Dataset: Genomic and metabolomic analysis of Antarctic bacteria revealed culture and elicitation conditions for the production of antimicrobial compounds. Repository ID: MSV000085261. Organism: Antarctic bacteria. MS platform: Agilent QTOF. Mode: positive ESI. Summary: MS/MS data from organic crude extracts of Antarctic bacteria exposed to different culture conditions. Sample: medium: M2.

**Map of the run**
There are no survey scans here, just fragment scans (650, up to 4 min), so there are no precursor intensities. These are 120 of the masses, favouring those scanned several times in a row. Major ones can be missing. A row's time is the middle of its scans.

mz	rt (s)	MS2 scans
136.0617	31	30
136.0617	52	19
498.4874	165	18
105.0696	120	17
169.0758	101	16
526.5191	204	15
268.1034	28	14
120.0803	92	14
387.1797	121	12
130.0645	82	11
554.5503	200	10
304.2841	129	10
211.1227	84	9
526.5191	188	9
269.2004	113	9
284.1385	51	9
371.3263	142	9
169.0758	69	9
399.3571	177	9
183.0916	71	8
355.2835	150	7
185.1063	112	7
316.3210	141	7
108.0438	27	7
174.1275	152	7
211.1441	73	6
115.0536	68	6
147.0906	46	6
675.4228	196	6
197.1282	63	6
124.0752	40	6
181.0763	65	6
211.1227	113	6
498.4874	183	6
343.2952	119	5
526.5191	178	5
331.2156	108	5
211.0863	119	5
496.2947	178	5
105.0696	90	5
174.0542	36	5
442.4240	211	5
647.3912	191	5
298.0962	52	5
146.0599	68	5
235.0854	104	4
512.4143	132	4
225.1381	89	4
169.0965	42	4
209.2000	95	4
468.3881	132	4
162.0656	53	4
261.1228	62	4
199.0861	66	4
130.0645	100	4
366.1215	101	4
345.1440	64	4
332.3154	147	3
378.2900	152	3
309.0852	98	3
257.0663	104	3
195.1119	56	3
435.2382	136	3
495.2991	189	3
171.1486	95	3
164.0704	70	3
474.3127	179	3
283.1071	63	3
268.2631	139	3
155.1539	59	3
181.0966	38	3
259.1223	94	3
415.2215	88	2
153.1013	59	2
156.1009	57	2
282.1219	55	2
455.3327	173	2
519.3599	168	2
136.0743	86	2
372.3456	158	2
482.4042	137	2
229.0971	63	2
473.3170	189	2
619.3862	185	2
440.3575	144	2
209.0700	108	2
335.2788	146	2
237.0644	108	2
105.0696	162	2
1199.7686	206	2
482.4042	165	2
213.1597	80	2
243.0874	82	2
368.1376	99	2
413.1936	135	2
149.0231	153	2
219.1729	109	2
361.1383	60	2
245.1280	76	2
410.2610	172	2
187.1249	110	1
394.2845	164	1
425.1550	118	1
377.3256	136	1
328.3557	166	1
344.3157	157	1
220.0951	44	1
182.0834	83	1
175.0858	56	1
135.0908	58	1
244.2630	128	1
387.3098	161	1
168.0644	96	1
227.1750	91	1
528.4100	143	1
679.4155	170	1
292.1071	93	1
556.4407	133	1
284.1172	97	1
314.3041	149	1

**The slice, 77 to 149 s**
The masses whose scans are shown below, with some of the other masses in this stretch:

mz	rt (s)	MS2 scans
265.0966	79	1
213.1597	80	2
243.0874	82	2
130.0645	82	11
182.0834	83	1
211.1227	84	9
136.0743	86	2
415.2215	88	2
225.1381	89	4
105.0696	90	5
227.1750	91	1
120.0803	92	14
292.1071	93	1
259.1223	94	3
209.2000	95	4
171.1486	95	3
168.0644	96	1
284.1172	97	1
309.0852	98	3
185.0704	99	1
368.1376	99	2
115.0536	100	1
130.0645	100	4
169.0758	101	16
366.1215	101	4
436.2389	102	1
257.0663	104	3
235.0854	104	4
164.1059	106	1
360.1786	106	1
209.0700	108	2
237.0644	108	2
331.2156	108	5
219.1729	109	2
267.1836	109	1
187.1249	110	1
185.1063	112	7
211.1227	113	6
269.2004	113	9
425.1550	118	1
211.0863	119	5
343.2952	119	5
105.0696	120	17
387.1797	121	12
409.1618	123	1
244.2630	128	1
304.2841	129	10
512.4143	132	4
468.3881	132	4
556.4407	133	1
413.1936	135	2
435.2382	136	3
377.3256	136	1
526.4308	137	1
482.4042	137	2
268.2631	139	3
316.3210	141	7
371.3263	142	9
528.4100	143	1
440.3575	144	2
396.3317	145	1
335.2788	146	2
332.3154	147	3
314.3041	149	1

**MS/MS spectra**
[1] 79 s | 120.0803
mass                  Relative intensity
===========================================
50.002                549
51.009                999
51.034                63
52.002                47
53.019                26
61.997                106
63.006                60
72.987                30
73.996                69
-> The ion is C8H10N+. Estimated probability 0.99.
Peak assignments: 50.002: C3N+ (C5H10 lost)

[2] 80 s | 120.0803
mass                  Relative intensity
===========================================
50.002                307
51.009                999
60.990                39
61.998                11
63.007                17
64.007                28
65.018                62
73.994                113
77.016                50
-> The ion is C8H10N+. Estimated probability 0.99.
Peak assignments: 50.002: C3N+ (C5H10 lost)

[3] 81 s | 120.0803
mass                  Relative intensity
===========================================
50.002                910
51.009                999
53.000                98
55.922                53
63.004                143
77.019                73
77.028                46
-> The ion is C8H10N+. Estimated probability 0.99.
Peak assignments: 50.002: C3N+ (C5H10 lost)

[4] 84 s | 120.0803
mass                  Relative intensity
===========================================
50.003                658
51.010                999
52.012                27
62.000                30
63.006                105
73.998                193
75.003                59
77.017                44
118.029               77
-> The ion is C8H10N+. Estimated probability 0.99.
Peak assignments: 50.003: C3N+ (C5H10 lost)

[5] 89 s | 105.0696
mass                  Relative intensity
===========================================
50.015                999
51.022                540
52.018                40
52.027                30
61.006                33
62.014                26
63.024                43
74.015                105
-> The ion is C8H9+. Estimated probability 1.00.
Peak assignments: 51.022: C4H3+ (C4H6 lost); 63.024: C5H3+ (C3H6 lost)

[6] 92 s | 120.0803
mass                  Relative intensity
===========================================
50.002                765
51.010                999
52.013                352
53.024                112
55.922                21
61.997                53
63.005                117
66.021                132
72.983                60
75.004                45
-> The ion is C8H10N+. Estimated probability 0.99.
Peak assignments: 50.002: C3N+ (C5H10 lost)

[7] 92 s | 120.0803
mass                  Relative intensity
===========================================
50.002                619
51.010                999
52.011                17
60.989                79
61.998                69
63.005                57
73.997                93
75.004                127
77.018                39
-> The ion is C8H10N+. Estimated probability 0.99.
Peak assignments: 50.002: C3N+ (C5H10 lost)

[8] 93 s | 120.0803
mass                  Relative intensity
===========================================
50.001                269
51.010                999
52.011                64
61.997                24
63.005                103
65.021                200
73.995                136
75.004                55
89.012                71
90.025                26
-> The ion is C8H10N+. Estimated probability 0.99.
Peak assignments: 50.001: C3N+ (C5H10 lost)

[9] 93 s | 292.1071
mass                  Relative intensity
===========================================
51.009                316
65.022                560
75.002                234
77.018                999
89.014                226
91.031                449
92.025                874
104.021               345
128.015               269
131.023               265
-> No confident match or formula.

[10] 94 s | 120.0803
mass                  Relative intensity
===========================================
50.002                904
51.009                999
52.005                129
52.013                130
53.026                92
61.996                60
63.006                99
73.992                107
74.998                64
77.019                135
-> The ion is C8H10N+. Estimated probability 0.99.
Peak assignments: 50.002: C3N+ (C5H10 lost)

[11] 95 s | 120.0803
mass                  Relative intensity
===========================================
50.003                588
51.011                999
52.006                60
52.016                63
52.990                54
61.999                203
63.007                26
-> The ion is C8H10N+. Estimated probability 0.99.
Peak assignments: 50.003: C3N+ (C5H10 lost)

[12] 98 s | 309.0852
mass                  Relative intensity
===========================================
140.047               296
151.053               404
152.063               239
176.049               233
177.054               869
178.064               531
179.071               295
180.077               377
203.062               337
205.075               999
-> C17H13N2O4+; most likely C17H12N2O4 as [M+H]+. No structure assigned. Estimated probability 0.93.
Peak assignments: 151.053: C12H7+; 177.054: C10H9O3+; 178.064: C13H8N+; 205.075: C14H9N2+
Possible structures for C17H12N2O4 [M+H]+ (probability): Flazin, O=C(O)c1cc2c([nH]c3ccccc32)c(-c2ccc(CO)o2)n1, p=0.36; O=C(O)C(=Cc1c[nH]c2ncccc12)c1ccc2c(c1)OCO2, p=0.04; something else, p=0.60

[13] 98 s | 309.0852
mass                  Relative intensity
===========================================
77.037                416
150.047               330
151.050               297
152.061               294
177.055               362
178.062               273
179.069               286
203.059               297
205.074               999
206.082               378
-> C17H13N2O4+; most likely C17H12N2O4 as [M+H]+. No structure assigned. Estimated probability 0.92.
Peak assignments: 77.037: C6H5+; 151.050: C7H7N2O2+; 177.055: C10H9O3+; 205.074: C14H9N2+
Possible structures for C17H12N2O4 [M+H]+ (probability): Flazin, O=C(O)c1cc2c([nH]c3ccccc32)c(-c2ccc(CO)o2)n1, p=0.36; O=C(O)C(=Cc1c[nH]c2ncccc12)c1ccc2c(c1)OCO2, p=0.04; something else, p=0.60

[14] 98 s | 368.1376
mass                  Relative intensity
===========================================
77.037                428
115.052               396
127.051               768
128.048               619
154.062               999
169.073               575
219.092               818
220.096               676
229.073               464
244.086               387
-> No confident match or formula.

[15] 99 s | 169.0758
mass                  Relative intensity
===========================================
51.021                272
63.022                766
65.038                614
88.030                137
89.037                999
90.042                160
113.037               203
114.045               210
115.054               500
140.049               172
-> The ion is C11H9N2+. Estimated probability 1.00.
Peak assignments: 51.021: C4H3+; 63.022: C5H3+; 65.038: C5H5+; 89.037: C7H5+ (C4H4N2 lost); 113.037: C9H5+ (C2H4N2 lost); 115.054: C9H7+ (C2H2N2 lost); 140.049: C10H6N+ (CH3N lost)

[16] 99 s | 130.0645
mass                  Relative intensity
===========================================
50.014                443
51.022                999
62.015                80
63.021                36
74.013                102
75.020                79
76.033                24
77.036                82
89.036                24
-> Neutral formula C9H7N ([M+H]+); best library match Quinoline, SMILES c1ccc2ncccc2c1.
Peak assignments: 51.022: C4H3+ (C5H5N lost); 63.021: C5H3+ (C4H5N lost)

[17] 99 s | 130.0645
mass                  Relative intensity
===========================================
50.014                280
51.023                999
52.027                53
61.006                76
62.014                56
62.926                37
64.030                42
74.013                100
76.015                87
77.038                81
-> Quinoline, C9H7N, [M+H]+, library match (level 2). SMILES c1ccc2ncccc2c1.
Peak assignments: 51.023: C4H3+ (C5H5N lost); 77.038: C6H5+ phenyl

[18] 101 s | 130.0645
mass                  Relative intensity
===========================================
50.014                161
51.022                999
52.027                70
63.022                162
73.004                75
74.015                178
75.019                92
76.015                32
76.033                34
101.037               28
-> The ion is C9H8N+. Estimated probability 0.99. Class: Quinolines and derivatives.
Peak assignments: 51.022: C4H3+ (C5H5N lost); 63.022: C5H3+ (C4H5N lost)

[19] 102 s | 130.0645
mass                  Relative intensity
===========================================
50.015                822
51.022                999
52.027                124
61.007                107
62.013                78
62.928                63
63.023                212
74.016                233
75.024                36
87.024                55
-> [M+H]+, C9H7N, c1ccc2ncccc2c1, Quinoline [level 2].
Peak assignments: 51.022: C4H3+ (C5H5N lost); 63.023: C5H3+ (C4H5N lost)

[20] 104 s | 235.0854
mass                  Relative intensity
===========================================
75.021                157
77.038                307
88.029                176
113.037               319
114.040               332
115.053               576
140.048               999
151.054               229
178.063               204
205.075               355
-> C15H11N2O+; most likely C15H10N2O as [M+H]+. No structure assigned. Estimated probability 0.91.
Peak assignments: 77.038: C6H5+; 113.037: C9H5+; 115.053: C9H7+; 140.048: C10H6N+ (C5H5NO lost); 151.054: C12H7+ (C3H4N2O lost); 178.063: C13H8N+ (C2H3NO lost); 205.075: C14H9N2+ (CH2O lost)
Possible structures for C15H10N2O [M+H]+ (probability): Cc1cc(=O)c2nccc3c4ccccc4n1c23, p=0.17; something else, p=0.83

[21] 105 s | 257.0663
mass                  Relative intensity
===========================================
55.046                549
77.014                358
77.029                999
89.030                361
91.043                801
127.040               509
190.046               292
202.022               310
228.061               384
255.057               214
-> Appears at about the same time as scan 20, and the two masses fit one molecule, C15H10N2O, as [M+H]+ there and [M+Na]+ here. The ion is then C15H10N2NaO+.

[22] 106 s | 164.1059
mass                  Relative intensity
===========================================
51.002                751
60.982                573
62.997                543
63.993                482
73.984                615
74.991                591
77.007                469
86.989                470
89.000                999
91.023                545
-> The ion is C10H14NO+. This scan alone may not settle the call. Much of the strong signal is not assigned to this ion.

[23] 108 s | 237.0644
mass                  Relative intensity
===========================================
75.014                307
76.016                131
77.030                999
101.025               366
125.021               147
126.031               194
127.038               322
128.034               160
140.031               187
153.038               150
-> Formula only (level 4): C9H11F3N2S, [M+H]+.
Peak assignments: 125.021: C4H7F2S+; 127.038: C4H9F2S+; 128.034: C3H8F2NS+; 140.031: C7H4F2N+

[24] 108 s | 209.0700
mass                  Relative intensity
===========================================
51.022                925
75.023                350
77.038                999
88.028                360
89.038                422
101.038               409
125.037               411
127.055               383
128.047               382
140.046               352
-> Best formula C13H8N2O as [M+H]+; not identified further.
Peak assignments: 51.022: C4H3+; 77.038: C6H5+; 89.038: C7H5+; 101.038: C8H5+; 127.055: C10H7+ (C3H2N2O lost)

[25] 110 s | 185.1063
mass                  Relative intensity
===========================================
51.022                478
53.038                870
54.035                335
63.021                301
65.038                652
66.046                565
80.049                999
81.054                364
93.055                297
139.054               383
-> C12H13N2+; most likely C12H12N2 as [M+H]+. No structure assigned. Estimated probability 0.97.
Peak assignments: 51.022: C4H3+; 53.038: C4H5+; 54.035: C3H4N+; 65.038: C5H5+; 80.049: C5H6N+; 139.054: C11H7+ (CH6N2 lost)

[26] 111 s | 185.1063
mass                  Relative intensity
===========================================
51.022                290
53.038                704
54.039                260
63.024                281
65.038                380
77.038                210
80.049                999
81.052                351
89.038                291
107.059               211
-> C12H13N2+; most likely C12H12N2 as [M+H]+. No structure assigned. Estimated probability 0.98.
Peak assignments: 51.022: C4H3+; 53.038: C4H5+; 63.024: C5H3+; 65.038: C5H5+; 77.038: C6H5+; 80.049: C5H6N+; 89.038: C7H5+ (C5H8N2 lost); 107.059: C6H7N2+ (C6H6 lost)

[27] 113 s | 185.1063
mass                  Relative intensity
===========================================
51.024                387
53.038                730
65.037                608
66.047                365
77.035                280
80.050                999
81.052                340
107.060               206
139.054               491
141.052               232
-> C12H13N2+; most likely C12H12N2 as [M+H]+. No structure assigned. Estimated probability 0.96.
Peak assignments: 51.024: C4H3+; 53.038: C4H5+; 65.037: C5H5+; 80.050: C5H6N+; 107.060: C6H7N2+ (C6H6 lost); 139.054: C11H7+ (CH6N2 lost)

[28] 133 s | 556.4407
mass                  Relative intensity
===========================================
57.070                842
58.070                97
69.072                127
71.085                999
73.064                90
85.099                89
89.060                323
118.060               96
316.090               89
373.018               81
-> Tentatively Octaethylene glycol monododecyl ether, CCCCCCCCCCCCOCCOCCOCCOCCOCCOCCOCCOCCO or a related isomer (C28H58O9, [M+NH4]+). Estimated probability 0.69. Class: Organooxygen compounds.
Peak assignments: 57.070: C4H9+; 71.085: C5H11+; 73.064: C4H9O+; 89.060: C4H9O2+

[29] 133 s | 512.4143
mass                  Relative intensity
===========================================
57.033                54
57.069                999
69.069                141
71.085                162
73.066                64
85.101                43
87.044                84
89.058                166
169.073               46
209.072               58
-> C26H58NO8+; most likely C26H54O8 as [M+NH4]+. No structure assigned. Estimated probability 0.75.
Peak assignments: 57.033: C3H5O+; 57.069: C4H9+; 69.069: C5H9+; 71.085: C5H11+; 73.066: C4H9O+; 85.101: C6H13+; 87.044: C4H7O2+; 89.058: C4H9O2+
Possible structures for C26H54O8 [M+NH4]+ (probability): Dodecylheptaglycol, CCCCCCCCCCCCOCCOCCOCCOCCOCCOCCOCCO, p=0.44; something else, p=0.56

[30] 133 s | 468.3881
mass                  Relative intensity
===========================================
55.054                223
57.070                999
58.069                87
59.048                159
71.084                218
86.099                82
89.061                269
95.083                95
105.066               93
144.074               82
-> Tentatively Hexaethylene glycol monododecyl ether, CCCCCCCCCCCCOCCOCCOCCOCCOCCOCCO or a related isomer (C24H50O7, [M+NH4]+). Estimated probability 0.68.
Peak assignments: 55.054: C4H7+; 57.070: C4H9+; 59.048: C3H7O+; 71.084: C5H11+

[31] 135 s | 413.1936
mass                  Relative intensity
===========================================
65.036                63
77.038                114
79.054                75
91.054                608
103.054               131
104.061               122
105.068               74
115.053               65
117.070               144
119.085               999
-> Ion formula probably C24H29O6+. Estimated probability 0.51.
Peak assignments: 77.038: C6H5+; 79.054: C6H7+; 91.054: C7H7+; 103.054: C8H7+; 115.053: C9H7+; 117.070: C9H9+; 119.085: C9H11+

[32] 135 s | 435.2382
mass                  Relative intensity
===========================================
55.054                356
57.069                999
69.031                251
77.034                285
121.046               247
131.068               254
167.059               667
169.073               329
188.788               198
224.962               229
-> Low-mass fragments fit 57.069 C4H9+, 55.054 C4H7+.

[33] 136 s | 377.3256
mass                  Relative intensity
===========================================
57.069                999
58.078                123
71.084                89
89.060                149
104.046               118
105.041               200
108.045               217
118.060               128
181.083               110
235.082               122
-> Tentative formulas, best first: C21H45O5+, score 0.23; C22H41N4O+, score 0.09. Low-mass fragments fit 89.060 C4H9O2+, 71.084 C5H11+, 57.069 C4H9+.

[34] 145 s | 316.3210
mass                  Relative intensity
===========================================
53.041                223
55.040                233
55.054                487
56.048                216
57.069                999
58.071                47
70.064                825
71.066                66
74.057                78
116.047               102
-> Tentatively 2-[2-hydroxyethyl(pentadecyl)amino]ethanol, CCCCCCCCCCCCCCCN(CCO)CCO or a related isomer (C19H41NO2, [M+H]+). Estimated probability 0.54.
Peak assignments: 55.054: C4H7+; 56.048: C3H6N+; 57.069: C4H9+; 70.064: C4H8N+

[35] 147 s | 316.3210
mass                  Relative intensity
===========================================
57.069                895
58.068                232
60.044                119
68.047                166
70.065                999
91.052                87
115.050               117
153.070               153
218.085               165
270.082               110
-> Tentatively 2-[2-hydroxyethyl(pentadecyl)amino]ethanol, CCCCCCCCCCCCCCCN(CCO)CCO or a related isomer (C19H41NO2, [M+H]+). Estimated probability 0.52. Class: Organonitrogen compounds.
Peak assignments: 57.069: C4H9+; 60.044: C2H6NO+; 70.065: C4H8N+

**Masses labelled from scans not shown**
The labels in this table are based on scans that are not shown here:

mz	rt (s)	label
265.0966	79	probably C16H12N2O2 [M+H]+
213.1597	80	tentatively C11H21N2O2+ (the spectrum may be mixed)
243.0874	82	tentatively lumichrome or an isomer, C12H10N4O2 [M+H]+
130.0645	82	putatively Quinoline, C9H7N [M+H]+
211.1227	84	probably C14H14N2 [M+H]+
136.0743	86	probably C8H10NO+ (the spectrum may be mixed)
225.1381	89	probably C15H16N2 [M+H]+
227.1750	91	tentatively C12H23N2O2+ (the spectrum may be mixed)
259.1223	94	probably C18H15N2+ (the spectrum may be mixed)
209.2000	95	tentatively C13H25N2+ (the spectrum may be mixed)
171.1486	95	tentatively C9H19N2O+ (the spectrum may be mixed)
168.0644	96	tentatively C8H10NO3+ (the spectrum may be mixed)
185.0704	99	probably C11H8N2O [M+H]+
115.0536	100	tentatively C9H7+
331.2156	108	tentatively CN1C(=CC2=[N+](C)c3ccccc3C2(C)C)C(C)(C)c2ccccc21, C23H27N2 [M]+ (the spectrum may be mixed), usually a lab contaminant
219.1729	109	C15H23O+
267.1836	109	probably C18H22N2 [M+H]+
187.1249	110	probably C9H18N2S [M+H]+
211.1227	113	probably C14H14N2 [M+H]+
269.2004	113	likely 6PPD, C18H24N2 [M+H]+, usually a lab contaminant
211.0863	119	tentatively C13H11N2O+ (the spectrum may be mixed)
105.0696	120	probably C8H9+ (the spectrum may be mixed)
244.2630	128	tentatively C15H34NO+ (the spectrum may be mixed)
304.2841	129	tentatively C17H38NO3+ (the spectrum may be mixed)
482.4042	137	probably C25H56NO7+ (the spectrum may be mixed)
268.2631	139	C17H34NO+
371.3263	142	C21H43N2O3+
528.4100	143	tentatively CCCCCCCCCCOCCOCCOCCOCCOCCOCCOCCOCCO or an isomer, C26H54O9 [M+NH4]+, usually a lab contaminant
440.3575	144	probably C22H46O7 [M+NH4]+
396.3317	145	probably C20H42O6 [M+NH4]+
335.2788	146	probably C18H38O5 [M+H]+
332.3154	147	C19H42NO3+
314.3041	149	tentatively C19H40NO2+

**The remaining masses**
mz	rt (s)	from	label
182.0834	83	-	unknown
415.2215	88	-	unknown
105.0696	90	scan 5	C8H9+
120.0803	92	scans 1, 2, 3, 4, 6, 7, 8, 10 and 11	C8H10N+
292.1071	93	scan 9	unknown
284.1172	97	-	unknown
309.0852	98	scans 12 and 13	probably C17H12N2O4 [M+H]+
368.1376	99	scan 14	unknown
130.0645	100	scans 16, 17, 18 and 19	putatively Quinoline, C9H7N [M+H]+
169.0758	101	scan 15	C11H9N2+
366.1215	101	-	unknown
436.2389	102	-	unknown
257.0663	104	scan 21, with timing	probably [M+Na]+ of the molecule that gives 235.0854 (C15H10N2O)
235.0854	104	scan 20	probably C15H10N2O [M+H]+
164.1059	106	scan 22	probably C10H14NO+ (the spectrum may be mixed)
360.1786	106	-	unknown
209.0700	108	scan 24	probably C13H8N2O [M+H]+
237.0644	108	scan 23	probably C9H11F3N2S [M+H]+
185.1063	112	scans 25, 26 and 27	probably C12H12N2 [M+H]+
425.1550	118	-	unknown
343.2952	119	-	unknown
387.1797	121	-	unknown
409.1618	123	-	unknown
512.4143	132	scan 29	probably C26H54O8 [M+NH4]+
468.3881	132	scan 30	tentatively Hexaethylene glycol monododecyl ether or an isomer, C24H50O7 [M+NH4]+, usually a lab contaminant
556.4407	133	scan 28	tentatively Octaethylene glycol monododecyl ether or an isomer, C28H58O9 [M+NH4]+, usually a lab contaminant
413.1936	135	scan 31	tentatively C24H29O6+
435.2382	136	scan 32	unknown
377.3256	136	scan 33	unknown
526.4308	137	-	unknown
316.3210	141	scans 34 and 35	tentatively 2-[2-hydroxyethyl(pentadecyl)amino]ethanol or an isomer, C19H41NO2 [M+H]+, usually a lab contaminant

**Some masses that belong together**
- At 104 s, 2 masses probably come from one molecule, C15H10N2O: 235.0854 [M+H]+ and 257.0663 [M+Na]+.